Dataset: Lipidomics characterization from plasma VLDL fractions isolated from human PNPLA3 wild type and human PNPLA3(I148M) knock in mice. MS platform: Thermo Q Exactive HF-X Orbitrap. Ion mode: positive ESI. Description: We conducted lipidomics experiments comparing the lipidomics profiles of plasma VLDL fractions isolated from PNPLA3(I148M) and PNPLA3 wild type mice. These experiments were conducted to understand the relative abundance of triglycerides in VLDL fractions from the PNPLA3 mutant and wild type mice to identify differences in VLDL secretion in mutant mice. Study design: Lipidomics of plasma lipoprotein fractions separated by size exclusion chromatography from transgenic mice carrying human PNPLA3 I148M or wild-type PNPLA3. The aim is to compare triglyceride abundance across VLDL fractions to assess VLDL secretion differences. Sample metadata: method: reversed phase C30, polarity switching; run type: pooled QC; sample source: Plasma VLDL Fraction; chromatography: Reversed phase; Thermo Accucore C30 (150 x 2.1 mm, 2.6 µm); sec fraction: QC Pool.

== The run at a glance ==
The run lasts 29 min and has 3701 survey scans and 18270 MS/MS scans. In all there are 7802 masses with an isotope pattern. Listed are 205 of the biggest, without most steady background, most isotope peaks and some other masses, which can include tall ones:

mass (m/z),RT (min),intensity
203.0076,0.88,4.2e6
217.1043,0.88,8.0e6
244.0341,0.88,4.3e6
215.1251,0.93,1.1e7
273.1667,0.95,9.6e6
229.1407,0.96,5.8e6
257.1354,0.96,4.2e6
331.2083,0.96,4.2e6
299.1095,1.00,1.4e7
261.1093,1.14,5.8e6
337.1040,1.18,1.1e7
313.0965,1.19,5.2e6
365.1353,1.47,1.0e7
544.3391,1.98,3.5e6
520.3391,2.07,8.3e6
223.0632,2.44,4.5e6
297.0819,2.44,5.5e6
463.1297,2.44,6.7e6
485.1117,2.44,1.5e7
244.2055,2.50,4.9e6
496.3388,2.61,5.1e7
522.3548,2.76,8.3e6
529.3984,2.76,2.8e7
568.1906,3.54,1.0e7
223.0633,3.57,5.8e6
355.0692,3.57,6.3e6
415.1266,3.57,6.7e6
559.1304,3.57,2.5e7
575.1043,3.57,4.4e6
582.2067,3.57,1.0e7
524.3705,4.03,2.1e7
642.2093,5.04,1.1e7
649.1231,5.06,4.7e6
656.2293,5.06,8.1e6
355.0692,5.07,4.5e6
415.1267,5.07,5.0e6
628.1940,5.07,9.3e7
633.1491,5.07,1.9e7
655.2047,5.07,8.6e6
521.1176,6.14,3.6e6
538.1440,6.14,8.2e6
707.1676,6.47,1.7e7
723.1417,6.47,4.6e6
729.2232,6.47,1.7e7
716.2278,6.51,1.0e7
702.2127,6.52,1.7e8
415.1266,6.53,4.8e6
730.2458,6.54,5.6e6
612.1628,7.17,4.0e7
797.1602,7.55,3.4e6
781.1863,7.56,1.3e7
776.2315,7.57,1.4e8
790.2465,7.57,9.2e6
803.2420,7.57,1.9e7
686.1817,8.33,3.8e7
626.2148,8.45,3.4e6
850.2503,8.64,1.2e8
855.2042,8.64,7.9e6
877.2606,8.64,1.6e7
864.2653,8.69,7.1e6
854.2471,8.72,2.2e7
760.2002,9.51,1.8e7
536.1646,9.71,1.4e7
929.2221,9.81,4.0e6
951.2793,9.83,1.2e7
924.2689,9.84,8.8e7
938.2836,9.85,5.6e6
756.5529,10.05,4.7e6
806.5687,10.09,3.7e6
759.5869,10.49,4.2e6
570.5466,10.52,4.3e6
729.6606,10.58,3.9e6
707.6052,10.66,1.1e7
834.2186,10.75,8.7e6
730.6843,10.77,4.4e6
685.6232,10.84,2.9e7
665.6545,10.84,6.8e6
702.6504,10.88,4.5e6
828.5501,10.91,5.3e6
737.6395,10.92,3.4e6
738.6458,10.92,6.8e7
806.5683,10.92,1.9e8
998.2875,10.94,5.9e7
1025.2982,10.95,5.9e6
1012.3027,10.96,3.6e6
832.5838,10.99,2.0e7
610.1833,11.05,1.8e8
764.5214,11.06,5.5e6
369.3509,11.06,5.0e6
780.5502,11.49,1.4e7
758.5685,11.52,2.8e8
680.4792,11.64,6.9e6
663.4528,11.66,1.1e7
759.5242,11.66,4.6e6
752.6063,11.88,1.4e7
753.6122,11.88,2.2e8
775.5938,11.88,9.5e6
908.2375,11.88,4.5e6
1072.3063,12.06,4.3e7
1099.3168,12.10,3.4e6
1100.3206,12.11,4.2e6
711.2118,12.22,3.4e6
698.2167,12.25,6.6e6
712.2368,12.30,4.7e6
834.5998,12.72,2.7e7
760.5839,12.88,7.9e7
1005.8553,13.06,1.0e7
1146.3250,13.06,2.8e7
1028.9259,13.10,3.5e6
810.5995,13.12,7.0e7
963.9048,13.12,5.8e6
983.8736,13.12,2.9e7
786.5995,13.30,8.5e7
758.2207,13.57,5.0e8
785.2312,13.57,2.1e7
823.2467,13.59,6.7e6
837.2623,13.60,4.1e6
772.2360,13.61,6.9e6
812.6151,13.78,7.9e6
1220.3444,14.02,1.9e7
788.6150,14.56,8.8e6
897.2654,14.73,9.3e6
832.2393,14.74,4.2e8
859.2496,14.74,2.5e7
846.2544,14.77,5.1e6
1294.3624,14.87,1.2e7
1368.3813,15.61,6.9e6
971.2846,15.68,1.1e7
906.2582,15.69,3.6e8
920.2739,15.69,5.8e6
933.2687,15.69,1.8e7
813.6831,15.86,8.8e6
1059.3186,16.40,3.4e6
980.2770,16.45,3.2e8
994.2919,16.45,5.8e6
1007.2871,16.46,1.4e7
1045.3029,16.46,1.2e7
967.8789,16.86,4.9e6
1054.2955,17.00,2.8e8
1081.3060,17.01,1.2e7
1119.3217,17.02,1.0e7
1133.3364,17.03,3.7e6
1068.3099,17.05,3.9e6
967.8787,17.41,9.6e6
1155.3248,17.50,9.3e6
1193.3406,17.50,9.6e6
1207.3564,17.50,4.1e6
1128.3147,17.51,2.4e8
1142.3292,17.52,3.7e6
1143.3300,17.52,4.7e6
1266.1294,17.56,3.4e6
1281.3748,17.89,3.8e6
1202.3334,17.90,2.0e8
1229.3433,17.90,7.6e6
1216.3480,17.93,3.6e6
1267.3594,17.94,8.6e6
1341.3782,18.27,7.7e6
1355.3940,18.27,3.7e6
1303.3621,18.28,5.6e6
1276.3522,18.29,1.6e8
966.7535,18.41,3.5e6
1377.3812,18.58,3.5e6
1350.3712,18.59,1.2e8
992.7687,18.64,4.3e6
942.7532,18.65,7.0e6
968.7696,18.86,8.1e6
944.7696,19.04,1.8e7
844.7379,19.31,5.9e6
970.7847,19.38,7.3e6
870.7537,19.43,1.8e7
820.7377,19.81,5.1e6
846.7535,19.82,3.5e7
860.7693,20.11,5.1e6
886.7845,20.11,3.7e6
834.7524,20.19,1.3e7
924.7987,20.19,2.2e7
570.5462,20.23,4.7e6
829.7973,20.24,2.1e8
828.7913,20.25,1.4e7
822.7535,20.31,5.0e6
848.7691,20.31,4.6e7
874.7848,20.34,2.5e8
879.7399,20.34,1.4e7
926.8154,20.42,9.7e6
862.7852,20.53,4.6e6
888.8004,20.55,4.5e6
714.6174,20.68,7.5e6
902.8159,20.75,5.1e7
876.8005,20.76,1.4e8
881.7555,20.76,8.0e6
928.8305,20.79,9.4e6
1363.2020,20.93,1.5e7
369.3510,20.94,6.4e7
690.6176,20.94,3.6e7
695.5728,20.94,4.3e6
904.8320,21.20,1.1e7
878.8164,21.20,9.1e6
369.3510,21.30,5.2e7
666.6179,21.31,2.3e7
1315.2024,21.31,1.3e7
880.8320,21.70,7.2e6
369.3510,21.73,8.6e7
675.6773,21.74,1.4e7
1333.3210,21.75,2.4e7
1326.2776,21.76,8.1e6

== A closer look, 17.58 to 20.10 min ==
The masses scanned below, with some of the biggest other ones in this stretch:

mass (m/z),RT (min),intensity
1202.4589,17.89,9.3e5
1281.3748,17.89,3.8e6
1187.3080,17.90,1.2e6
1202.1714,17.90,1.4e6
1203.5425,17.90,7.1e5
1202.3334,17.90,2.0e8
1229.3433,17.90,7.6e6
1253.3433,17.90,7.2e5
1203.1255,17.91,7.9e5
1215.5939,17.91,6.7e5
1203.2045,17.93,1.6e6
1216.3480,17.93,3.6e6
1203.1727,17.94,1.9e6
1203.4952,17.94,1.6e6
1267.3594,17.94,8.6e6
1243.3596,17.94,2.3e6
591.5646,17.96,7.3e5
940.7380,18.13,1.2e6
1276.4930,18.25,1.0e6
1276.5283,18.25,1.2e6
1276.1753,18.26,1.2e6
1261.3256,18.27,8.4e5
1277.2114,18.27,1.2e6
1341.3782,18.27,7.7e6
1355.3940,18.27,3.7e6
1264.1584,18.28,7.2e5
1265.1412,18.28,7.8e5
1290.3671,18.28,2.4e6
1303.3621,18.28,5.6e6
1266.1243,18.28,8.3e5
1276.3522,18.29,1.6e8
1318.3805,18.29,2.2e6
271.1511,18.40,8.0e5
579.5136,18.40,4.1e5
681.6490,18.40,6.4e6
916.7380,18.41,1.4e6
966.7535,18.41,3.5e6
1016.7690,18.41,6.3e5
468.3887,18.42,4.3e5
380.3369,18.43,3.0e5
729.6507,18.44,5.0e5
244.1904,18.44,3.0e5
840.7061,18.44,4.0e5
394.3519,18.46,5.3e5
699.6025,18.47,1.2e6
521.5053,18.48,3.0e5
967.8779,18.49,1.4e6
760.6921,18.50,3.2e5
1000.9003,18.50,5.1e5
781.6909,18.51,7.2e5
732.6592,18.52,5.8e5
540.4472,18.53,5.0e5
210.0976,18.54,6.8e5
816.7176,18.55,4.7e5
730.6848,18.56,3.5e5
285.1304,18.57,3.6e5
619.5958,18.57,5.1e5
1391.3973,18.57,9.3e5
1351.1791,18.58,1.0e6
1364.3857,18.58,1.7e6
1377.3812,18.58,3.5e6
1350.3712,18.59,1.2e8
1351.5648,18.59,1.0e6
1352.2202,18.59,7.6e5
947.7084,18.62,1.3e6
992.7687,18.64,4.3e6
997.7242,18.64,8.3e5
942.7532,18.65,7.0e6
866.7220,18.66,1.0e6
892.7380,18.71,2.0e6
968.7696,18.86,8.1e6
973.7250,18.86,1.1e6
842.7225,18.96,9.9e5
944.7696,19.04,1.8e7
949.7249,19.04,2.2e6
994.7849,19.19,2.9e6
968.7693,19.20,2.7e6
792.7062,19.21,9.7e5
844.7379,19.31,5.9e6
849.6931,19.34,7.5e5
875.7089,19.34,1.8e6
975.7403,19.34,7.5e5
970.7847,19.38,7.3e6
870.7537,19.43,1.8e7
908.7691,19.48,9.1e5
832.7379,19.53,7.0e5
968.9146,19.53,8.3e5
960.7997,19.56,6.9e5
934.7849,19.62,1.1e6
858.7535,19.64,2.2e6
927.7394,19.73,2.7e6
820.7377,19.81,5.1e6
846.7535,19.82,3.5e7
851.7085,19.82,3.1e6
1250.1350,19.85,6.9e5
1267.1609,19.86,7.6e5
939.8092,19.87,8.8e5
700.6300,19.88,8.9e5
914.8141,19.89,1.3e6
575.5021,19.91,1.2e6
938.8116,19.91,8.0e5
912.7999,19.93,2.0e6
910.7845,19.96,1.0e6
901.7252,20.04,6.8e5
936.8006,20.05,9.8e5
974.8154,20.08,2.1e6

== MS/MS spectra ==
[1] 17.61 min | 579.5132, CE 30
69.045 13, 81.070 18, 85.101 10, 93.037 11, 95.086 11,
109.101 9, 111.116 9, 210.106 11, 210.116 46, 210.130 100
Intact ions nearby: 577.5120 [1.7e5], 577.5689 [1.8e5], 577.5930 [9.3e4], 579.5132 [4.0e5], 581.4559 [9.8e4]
Small ions: 111.116 C8H15+, 109.101 C8H13+, 95.086 C7H11+, 85.101 C6H13+, 81.070 C6H9+, 69.045 C3H5N2+. No formula scored well. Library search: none.

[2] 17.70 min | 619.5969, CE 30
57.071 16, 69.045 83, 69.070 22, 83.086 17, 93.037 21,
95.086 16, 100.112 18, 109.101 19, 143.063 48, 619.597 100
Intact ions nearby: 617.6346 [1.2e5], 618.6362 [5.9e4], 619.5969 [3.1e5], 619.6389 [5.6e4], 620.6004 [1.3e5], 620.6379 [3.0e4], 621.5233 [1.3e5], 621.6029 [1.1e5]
Small ions: 109.101 C8H13+, 100.112 C6H14N+, 95.086 C7H11+, 83.086 C6H11+, 69.070 C5H9+, 69.045 C3H5N2+. No formula scored well. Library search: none.

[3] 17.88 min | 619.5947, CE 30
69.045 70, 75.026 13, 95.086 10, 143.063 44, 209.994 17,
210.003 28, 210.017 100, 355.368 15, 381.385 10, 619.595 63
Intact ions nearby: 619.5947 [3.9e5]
Small ions: 95.086 C7H11+, 69.045 C3H5N2+. No formula scored well. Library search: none.

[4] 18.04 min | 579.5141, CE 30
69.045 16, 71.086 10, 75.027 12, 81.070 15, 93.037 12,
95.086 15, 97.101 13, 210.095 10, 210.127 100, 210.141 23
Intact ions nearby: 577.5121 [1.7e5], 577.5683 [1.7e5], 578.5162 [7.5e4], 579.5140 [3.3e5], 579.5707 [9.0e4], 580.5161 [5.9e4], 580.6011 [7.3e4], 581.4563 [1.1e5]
Small ions: 97.101 C7H13+, 95.086 C7H11+, 81.070 C6H9+, 69.045 C3H5N2+. No formula scored well. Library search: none.

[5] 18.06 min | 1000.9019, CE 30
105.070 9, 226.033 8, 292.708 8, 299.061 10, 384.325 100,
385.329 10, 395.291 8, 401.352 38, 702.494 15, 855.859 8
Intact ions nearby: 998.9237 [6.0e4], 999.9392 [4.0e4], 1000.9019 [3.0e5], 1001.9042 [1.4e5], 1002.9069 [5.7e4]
Small ions: 105.070 C8H9+. No formula scored well. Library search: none.

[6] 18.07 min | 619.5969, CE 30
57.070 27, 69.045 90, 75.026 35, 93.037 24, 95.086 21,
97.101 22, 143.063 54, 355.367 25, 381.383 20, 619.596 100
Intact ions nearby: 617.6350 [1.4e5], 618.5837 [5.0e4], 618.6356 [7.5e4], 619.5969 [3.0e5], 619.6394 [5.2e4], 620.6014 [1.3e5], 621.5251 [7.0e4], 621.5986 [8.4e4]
Small ions: 97.101 C7H13+, 95.086 C7H11+, 69.045 C3H5N2+. No formula scored well. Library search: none.

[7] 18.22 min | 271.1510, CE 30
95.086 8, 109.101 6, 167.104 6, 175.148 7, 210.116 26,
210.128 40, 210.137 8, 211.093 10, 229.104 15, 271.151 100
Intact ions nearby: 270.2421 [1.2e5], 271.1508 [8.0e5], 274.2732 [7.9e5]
Losses from the precursor: C3H6 to 229.104. Small ions: 109.101 C8H13+, 95.086 C7H11+. No formula scored well. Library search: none.

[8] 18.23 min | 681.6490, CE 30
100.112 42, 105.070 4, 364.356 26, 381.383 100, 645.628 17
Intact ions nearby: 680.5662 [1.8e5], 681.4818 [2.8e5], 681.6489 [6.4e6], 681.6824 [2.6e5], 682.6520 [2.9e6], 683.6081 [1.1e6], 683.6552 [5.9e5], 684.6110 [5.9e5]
Composition C42H85N2O4+; not identified further.

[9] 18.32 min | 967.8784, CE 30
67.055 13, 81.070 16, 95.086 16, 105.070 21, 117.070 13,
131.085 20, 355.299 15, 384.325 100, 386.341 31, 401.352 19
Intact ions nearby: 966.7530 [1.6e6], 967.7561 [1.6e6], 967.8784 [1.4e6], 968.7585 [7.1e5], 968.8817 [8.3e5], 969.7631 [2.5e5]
Small ions: 131.085 C10H11+, 117.070 C9H9+, 105.070 C8H9+, 95.086 C7H11+, 81.070 C6H9+, 67.055 C5H7+. No formula scored well. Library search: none. The spectrum may be mixed.

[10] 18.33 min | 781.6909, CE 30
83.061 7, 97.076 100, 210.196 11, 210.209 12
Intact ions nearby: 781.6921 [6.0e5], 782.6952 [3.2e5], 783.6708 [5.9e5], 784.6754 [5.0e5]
Small ions: 97.076 C5H9N2+, 83.061 C4H7N2+. No formula scored well. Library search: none.

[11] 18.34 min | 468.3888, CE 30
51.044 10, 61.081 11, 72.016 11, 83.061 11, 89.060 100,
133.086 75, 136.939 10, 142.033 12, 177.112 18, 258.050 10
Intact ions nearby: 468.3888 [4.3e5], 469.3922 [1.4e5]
Tentative composition C24H54NO7+. This spectrum alone may not be enough to confirm it.
Structure candidates for C24H50O7 [M+NH4]+, most likely first: CCCCCCCCCCOCC(C)OCC(C)OCCOCCOCCOCCO (in silico): 11%; other: 89%

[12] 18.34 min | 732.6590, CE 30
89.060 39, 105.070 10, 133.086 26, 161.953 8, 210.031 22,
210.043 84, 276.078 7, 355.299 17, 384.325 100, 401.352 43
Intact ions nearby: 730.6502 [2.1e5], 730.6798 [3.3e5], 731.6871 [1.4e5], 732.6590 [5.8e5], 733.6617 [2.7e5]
Small ions: 133.086 C6H13O3+, 105.070 C8H9+, 89.060 C4H9O2+. No formula scored well. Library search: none.

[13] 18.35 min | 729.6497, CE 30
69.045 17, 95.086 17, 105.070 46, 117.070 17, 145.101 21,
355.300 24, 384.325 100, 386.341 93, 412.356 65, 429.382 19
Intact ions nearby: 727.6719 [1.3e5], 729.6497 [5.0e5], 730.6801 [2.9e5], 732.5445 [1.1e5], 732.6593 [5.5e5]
Small ions: 145.101 C11H13+, 117.070 C9H9+, 105.070 C8H9+, 95.086 C7H11+, 69.045 C3H5N2+. Ranked ion formulas (unconfirmed): C46H85N2O4+ 0.44. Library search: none.

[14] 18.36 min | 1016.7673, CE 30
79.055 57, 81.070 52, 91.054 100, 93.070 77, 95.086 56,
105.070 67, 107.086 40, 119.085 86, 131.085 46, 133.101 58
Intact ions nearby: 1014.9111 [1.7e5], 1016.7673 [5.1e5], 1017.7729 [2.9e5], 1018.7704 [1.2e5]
C67H102NO6+; most likely C67H98O6 as [M+NH4]+. No structure assigned.
Peaks: 79.055 = C6H7+; 81.070 = C6H9+; 91.054 = C7H7+; 93.070 = C7H9+; 95.086 = C7H11+; 105.070 = C8H9+; 107.086 = C8H11+; 119.085 = C9H11+; 131.085 = C10H11+; 133.101 = C10H13+

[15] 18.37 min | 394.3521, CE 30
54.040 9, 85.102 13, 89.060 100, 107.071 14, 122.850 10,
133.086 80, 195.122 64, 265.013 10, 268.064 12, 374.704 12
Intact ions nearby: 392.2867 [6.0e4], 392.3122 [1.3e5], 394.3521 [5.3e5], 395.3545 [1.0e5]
C21H48NO5+; most likely C21H44O5 as [M+NH4]+. No structure assigned. Likely class: Organooxygen compounds.
Peaks: 85.102 = C6H13+; 107.071 = C4H11O3+; 195.122 = C8H19O5+
Structure candidates for C21H44O5 [M+NH4]+, most likely first: 2-[2-[2-(2-tridecoxyethoxy)ethoxy]ethoxy]ethanol, CCCCCCCCCCCCCOCCOCCOCCOCCO: 9%; 2-[2-[2-(2-tridecan-7-yloxyethoxy)ethoxy]ethoxy]ethanol, CCCCCCC(CCCCCC)OCCOCCOCCOCCO: 6%; CCCCCCCCCCCC(C)OCCOCCOCCOCCO (in silico): 4%; other: 81%

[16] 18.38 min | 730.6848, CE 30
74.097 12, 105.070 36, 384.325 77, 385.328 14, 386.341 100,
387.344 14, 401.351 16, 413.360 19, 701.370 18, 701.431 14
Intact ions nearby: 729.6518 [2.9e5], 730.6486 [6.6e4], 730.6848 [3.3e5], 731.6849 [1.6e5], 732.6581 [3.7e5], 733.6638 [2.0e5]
Small ions: 105.070 C8H9+, 74.097 C4H12N+. No formula scored well. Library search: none.

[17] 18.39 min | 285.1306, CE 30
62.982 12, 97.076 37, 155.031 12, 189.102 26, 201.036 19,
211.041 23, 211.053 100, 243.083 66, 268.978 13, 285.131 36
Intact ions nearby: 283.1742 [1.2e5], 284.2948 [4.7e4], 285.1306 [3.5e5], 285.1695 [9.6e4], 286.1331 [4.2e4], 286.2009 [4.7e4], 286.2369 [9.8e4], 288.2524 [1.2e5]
Losses from the precursor: C3H6 to 243.083. Small ions: 97.076 C5H9N2+. No formula scored well. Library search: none.

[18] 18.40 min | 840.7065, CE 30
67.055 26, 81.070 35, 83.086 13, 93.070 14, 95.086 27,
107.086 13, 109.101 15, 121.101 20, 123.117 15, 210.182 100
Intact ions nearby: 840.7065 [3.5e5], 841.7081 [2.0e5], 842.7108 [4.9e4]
Tentative composition C53H94NO6+.
Peaks: 67.055 = C5H7+; 81.070 = C6H9+; 83.086 = C6H11+; 93.070 = C7H9+; 95.086 = C7H11+; 107.086 = C8H11+; 109.101 = C8H13+; 121.101 = C9H13+; 123.117 = C9H15+

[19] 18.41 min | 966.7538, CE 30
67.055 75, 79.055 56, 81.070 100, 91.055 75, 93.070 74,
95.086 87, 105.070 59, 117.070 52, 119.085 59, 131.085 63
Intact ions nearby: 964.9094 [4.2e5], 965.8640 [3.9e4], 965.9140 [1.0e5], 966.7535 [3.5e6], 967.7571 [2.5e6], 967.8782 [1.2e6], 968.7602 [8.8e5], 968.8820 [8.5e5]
C63H100NO6+; most likely C63H96O6 as [M+NH4]+. No structure assigned. Likely class: Glycerolipids.
Peaks: 67.055 = C5H7+; 79.055 = C6H7+; 81.070 = C6H9+; 91.055 = C7H7+; 93.070 = C7H9+; 95.086 = C7H11+; 105.070 = C8H9+; 117.070 = C9H9+; 119.085 = C9H11+; 131.085 = C10H11+

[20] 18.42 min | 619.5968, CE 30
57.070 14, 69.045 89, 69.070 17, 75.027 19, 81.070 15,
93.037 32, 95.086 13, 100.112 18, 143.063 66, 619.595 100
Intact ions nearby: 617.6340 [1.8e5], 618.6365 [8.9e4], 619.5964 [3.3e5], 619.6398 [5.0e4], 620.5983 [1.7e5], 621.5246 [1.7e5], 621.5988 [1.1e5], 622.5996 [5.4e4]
Small ions: 100.112 C6H14N+, 95.086 C7H11+, 81.070 C6H9+, 69.070 C5H9+, 69.045 C3H5N2+, 57.070 C4H9+. No formula scored well. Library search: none.

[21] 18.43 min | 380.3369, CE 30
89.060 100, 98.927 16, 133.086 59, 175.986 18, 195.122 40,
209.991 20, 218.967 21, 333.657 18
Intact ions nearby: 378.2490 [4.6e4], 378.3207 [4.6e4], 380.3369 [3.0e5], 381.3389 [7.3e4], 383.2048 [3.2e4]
Tentative composition C20H46NO5+. This spectrum alone may not be enough to confirm it.
Structure candidates for C20H42O5 [M+NH4]+, most likely first: 3,6,9,12-Tetraoxatetracosan-1-ol, CCCCCCCCCCCCOCCOCCOCCOCCO: 7%; 2-[2-[2-(2-dodecan-2-yloxyethoxy)ethoxy]ethoxy]ethanol, CCCCCCCCCCC(C)OCCOCCOCCOCCO: 3%; other: 90%

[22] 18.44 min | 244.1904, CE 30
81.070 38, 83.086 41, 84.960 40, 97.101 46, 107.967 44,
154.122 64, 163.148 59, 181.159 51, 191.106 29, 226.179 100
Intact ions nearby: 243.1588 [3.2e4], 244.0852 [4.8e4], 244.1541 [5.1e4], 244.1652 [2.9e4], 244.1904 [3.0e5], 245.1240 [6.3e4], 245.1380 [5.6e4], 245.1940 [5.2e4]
C13H26NO3+; most likely C13H25NO3 as [M+H]+. No structure assigned.
Peaks: 81.070 = C6H9+; 83.086 = C6H11+; 97.101 = C7H13+; 154.122 = C9H16NO+ (C4H10O2 lost); 163.148 = C12H19+; 181.159 = C12H21O+ (CH5NO2 lost); 226.179 = C13H24NO2+ (H2O lost)
Structure candidates for C13H25NO3 [M+H]+, most likely first: 12-formamidododecanoic acid, O=CNCCCCCCCCCCCC(=O)O: 8%; N-Undecanoylglycine, CCCCCCCCCCC(=O)NCC(=O)O: 8%; 13-amino-13-oxotridecanoic acid, NC(=O)CCCCCCCCCCCC(=O)O (in silico): 3%; other: 81%

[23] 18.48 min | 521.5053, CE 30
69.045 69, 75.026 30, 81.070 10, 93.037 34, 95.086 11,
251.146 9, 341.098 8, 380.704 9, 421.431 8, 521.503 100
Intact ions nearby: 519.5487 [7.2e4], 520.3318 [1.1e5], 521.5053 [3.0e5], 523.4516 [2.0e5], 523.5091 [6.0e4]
Small ions: 95.086 C7H11+, 81.070 C6H9+. No formula scored well. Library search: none.

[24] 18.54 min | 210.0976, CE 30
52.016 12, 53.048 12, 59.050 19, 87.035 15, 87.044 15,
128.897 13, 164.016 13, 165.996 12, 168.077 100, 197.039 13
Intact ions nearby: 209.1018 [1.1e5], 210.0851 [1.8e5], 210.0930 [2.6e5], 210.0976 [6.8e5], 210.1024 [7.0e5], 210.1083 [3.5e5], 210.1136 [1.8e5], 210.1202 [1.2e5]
Small ions: 168.077 C7H10N3O2+, 87.044 C4H7O2+. No formula scored well. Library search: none. The spectrum may be mixed.

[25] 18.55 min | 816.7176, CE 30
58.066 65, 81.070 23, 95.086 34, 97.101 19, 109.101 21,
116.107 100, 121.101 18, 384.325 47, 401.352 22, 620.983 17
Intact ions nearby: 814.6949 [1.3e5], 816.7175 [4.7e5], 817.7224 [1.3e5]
Small ions: 121.101 C9H13+, 116.107 C6H14NO+, 109.101 C8H13+, 97.101 C7H13+, 95.086 C7H11+, 81.070 C6H9+, 58.066 C3H8N+. No formula scored well. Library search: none.

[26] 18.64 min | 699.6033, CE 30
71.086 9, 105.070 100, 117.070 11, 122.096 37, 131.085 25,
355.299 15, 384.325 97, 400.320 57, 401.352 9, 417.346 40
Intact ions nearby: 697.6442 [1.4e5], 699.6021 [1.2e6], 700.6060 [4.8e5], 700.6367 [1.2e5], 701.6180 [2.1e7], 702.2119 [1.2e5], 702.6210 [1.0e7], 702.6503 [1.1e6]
Tentative composition C44H79N2O4+.
Peaks: 71.086 = C5H11+; 105.070 = C8H9+; 117.070 = C9H9+; 122.096 = C8H12N+; 131.085 = C10H11+; 355.299 = C25H39O+; 384.325 = C26H42NO+; 400.320 = C26H42NO2+; 401.352 = C26H45N2O+
Structure candidates for C44H78N2O4 [M+H]+, most likely first: CCCCCCC(O)CC=CCCCCCCCC(=O)NCc1cccc(CNC(=O)CCCCCCCCCCC(O)CCCCCC)c1 (in silico): 15%; other: 85%

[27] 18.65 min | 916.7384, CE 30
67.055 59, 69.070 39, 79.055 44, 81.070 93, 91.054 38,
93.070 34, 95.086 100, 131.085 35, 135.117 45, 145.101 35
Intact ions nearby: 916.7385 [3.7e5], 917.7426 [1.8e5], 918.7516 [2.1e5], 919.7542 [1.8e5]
Tentative composition C59H98NO6+.
Peaks: 67.055 = C5H7+; 69.070 = C5H9+; 79.055 = C6H7+; 81.070 = C6H9+; 91.054 = C7H7+; 93.070 = C7H9+; 95.086 = C7H11+; 131.085 = C10H11+; 135.117 = C10H15+; 145.101 = C11H13+

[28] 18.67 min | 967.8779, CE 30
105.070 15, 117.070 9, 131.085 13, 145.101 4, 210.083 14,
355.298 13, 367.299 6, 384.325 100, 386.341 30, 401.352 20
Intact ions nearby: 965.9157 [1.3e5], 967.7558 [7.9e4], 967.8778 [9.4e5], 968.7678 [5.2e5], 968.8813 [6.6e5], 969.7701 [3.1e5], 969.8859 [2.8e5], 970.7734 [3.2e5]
Small ions: 131.085 C10H11+, 117.070 C9H9+, 105.070 C8H9+. No formula scored well. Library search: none.

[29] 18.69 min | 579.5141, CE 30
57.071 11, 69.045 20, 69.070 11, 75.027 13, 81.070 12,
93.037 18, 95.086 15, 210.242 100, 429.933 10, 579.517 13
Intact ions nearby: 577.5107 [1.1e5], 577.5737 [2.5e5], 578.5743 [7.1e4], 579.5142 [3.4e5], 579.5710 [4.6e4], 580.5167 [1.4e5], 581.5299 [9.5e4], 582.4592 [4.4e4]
Small ions: 95.086 C7H11+, 81.070 C6H9+, 69.070 C5H9+. No formula scored well. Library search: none.

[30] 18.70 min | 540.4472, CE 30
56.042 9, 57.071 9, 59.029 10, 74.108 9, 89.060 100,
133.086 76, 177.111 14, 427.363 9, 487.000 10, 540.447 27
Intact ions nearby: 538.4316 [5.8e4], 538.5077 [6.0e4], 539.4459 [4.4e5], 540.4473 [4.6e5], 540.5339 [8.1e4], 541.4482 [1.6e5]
C28H62NO8+; most likely C28H58O8 as [M+NH4]+. No structure assigned.
Peaks: 57.071 = C4H9+; 540.447 = C28H62NO8+ precursor
Structure candidates for C28H58O8 [M+NH4]+, most likely first: CCCCCCCCCCCCCCOCCOCCOCCOCCOCCOCCOCCO: 20%; CCCCCCCCCCCCC(C)OCCOCCOCCOCCOCCOCCOCCO (in silico): 8%; other: 72%

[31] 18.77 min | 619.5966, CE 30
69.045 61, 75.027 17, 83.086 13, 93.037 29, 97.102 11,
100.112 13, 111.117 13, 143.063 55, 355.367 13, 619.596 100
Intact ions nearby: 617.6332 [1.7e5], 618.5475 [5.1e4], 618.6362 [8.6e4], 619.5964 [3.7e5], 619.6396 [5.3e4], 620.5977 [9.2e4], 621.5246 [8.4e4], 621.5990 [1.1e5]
Small ions: 111.117 C8H15+, 100.112 C6H14N+, 97.102 C7H13+, 83.086 C6H11+, 69.045 C3H5N2+. No formula scored well. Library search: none.

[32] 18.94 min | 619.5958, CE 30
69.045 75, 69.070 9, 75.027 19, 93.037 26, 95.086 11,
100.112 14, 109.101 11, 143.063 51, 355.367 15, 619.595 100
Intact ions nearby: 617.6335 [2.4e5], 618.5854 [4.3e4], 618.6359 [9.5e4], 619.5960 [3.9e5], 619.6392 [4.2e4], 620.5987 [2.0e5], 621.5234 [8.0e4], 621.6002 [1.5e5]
Small ions: 109.101 C8H13+, 100.112 C6H14N+, 95.086 C7H11+, 69.070 C5H9+, 69.045 C3H5N2+. No formula scored well. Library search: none.

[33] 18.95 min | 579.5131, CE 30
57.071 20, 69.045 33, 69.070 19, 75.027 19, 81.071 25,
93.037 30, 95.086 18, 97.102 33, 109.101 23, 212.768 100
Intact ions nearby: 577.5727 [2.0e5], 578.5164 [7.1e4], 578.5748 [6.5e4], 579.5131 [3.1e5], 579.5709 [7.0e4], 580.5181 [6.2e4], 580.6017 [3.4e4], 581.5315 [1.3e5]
Small ions: 109.101 C8H13+, 97.102 C7H13+, 95.086 C7H11+, 69.045 C3H5N2+. No formula scored well. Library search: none.

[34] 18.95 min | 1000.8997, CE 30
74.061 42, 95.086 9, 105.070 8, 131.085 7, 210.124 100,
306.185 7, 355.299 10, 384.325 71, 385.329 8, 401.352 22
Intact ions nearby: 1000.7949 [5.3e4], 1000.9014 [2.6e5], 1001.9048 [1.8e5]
Small ions: 105.070 C8H9+, 95.086 C7H11+. No formula scored well. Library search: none.

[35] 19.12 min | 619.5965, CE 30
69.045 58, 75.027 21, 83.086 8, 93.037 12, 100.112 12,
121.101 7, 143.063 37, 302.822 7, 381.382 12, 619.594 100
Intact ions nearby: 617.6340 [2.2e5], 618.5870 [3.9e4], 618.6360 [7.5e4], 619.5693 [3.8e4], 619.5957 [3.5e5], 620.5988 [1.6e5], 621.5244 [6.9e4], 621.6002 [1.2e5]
Small ions: 121.101 C9H13+, 100.112 C6H14N+, 83.086 C6H11+, 69.045 C3H5N2+. No formula scored well. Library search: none.

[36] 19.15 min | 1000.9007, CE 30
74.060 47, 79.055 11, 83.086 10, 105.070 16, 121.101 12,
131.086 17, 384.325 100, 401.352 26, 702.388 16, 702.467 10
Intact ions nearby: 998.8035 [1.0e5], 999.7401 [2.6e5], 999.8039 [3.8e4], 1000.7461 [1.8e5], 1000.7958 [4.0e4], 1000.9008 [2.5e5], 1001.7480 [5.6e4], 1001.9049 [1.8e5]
Small ions: 131.086 C10H11+, 121.101 C9H13+, 105.070 C8H9+, 83.086 C6H11+, 74.060 C3H8NO+. No formula scored well. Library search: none.

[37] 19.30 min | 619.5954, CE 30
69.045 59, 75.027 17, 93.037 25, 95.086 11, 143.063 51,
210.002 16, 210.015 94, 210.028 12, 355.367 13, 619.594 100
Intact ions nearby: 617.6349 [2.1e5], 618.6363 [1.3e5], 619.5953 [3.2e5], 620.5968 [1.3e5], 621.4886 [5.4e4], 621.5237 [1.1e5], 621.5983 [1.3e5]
Small ions: 95.086 C7H11+, 69.045 C3H5N2+. No formula scored well. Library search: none.

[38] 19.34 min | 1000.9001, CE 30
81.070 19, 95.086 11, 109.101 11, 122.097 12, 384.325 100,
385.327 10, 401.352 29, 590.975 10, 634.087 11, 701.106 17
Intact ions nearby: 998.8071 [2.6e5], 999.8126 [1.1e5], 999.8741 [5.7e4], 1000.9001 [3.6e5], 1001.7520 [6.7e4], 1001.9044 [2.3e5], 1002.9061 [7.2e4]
Small ions: 122.097 C8H12N+, 109.101 C8H13+, 95.086 C7H11+, 81.070 C6H9+. No formula scored well. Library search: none.

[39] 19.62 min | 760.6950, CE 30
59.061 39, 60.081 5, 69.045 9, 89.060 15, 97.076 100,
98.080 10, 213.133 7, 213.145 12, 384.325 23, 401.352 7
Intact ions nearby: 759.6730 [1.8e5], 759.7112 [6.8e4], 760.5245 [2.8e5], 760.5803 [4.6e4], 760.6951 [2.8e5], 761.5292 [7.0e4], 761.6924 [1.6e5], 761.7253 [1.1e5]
Small ions: 97.076 C5H9N2+, 89.060 C4H9O2+, 69.045 C3H5N2+. No formula scored well. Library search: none. The spectrum may be mixed.

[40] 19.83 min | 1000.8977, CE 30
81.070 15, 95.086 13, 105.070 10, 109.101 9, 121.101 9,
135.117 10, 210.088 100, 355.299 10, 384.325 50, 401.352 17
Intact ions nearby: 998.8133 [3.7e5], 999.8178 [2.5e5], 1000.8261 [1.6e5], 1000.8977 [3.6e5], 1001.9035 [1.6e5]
Small ions: 135.117 C10H15+, 121.101 C9H13+, 109.101 C8H13+, 105.070 C8H9+, 95.086 C7H11+, 81.070 C6H9+. No formula scored well. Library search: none.

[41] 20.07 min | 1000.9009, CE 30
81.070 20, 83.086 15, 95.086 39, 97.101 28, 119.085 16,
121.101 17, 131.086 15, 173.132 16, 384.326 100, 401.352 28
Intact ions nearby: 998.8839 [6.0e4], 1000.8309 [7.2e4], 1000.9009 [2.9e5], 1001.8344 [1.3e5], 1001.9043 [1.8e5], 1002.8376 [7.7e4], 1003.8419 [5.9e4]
Small ions: 173.132 C13H17+, 131.086 C10H11+, 121.101 C9H13+, 119.085 C9H11+, 97.101 C7H13+, 95.086 C7H11+, 83.086 C6H11+, 81.070 C6H9+. No formula scored well. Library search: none.

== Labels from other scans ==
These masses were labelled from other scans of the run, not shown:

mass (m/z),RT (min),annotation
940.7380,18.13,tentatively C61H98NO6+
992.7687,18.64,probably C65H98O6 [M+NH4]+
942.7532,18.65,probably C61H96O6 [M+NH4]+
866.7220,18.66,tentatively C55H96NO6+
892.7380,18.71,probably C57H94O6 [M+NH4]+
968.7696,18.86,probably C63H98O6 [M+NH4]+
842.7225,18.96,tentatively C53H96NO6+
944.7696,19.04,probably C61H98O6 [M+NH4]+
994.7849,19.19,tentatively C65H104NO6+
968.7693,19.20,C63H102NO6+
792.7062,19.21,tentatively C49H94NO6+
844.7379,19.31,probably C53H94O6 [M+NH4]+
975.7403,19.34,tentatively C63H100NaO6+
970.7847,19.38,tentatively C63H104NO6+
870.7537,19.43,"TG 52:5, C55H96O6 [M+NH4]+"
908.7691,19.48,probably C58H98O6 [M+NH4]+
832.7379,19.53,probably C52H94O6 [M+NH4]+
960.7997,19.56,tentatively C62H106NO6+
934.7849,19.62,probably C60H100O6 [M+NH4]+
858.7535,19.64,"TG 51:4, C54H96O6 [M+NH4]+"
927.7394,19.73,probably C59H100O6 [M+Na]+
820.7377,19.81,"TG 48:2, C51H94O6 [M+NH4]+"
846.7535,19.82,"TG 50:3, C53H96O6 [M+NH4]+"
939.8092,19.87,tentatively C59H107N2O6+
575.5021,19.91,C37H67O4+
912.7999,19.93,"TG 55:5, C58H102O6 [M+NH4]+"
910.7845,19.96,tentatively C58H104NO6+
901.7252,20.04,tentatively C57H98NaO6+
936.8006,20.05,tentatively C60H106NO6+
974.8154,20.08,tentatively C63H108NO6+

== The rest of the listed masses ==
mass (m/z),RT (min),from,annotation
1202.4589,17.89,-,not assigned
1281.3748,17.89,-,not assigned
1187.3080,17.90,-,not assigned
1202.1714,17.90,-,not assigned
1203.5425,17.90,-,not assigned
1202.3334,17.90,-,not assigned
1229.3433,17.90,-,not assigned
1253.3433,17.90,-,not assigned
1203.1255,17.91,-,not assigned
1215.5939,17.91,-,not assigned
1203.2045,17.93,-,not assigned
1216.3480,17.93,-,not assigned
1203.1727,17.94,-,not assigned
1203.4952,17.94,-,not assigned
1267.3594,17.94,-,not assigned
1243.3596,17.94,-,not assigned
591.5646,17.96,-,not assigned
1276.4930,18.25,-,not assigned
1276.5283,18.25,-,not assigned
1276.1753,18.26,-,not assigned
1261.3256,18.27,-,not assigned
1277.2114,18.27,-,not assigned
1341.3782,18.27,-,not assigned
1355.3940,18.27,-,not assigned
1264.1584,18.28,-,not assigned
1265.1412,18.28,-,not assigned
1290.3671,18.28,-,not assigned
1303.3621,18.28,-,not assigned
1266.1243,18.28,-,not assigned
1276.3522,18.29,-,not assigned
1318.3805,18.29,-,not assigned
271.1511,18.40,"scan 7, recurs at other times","not assigned (perhaps background, or a peak's tail)"
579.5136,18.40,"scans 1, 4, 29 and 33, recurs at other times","not assigned (perhaps background, or a peak's tail)"
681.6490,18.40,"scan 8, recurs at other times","probably C42H85N2O4+ (perhaps background, or a peak's tail)"
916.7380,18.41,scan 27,tentatively C59H98NO6+
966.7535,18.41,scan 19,probably C63H96O6 [M+NH4]+
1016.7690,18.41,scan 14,probably C67H98O6 [M+NH4]+
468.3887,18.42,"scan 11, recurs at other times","tentatively C24H54NO7+ (perhaps background, or a peak's tail)"
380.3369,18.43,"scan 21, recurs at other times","tentatively C20H46NO5+ (perhaps background, or a peak's tail)"
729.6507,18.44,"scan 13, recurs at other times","not assigned (perhaps background, or a peak's tail)"
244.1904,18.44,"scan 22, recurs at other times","probably C13H25NO3 [M+H]+ (perhaps background, or a peak's tail)"
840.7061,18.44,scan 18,tentatively C53H94NO6+
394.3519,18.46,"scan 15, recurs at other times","probably C21H44O5 [M+NH4]+ (perhaps background, or a peak's tail)"
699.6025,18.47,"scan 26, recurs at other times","tentatively C44H79N2O4+ (perhaps background, or a peak's tail)"
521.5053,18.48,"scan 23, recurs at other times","not assigned (perhaps background, or a peak's tail)"
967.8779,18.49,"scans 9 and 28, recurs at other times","not assigned (perhaps background, or a peak's tail)"
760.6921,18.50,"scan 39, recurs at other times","not assigned (perhaps background, or a peak's tail)"
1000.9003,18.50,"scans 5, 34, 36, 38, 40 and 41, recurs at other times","not assigned (perhaps background, or a peak's tail)"
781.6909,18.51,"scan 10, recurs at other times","not assigned (perhaps background, or a peak's tail)"
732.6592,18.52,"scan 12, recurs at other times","not assigned (perhaps background, or a peak's tail)"
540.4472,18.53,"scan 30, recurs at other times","probably C28H58O8 [M+NH4]+ (perhaps background, or a peak's tail)"
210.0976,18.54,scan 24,not assigned
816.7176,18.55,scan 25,not assigned
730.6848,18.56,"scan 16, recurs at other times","not assigned (perhaps background, or a peak's tail)"
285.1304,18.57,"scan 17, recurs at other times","not assigned (perhaps background, or a peak's tail)"
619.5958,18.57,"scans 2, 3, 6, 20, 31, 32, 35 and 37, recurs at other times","not assigned (perhaps background, or a peak's tail)"
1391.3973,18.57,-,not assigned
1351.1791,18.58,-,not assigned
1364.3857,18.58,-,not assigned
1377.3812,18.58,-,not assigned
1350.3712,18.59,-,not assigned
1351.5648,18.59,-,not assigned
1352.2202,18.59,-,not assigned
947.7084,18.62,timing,probably [M+Na]+ of the molecule that gives 942.7532 (C61H96O6)
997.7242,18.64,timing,probably [M+Na]+ of the molecule that gives 992.7687 (C65H98O6)
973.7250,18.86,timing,probably [M+Na]+ of the molecule that gives 968.7696 (C63H98O6)
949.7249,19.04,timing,probably [M+Na]+ of the molecule that gives 944.7696 (C61H98O6)
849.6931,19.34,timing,probably [M+Na]+ of the molecule that gives 844.7379 (C53H94O6)
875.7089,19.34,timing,probably [M+Na]+ of the molecule that gives 870.7537 (TG 52:5)
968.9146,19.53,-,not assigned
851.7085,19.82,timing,probably [M+Na]+ of the molecule that gives 846.7535 (TG 50:3)
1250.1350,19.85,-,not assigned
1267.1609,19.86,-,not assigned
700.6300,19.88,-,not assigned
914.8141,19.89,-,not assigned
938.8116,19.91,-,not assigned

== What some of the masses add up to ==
- At 18.64 min, 2 masses probably come from one molecule, C65H98O6: 992.7687 [M+NH4]+ and 997.7242 [M+Na]+.
- At 18.65 min, 2 masses probably come from one molecule, C61H96O6: 942.7532 [M+NH4]+ and 947.7084 [M+Na]+.
- At 18.86 min, 2 masses probably come from one molecule, C63H98O6: 968.7696 [M+NH4]+ and 973.7250 [M+Na]+.
- At 19.04 min, 2 masses probably come from one molecule, C61H98O6: 944.7696 [M+NH4]+ and 949.7249 [M+Na]+.
- At 19.31 min, 2 masses probably come from one molecule, C53H94O6: 844.7379 [M+NH4]+ and 849.6931 [M+Na]+.
- At 19.43 min, 2 masses probably come from one molecule, TG 52:5 (C55H96O6): 870.7537 [M+NH4]+ and 875.7089 [M+Na]+.
- At 19.82 min, 2 masses probably come from one molecule, TG 50:3 (C53H96O6): 846.7535 [M+NH4]+ and 851.7085 [M+Na]+.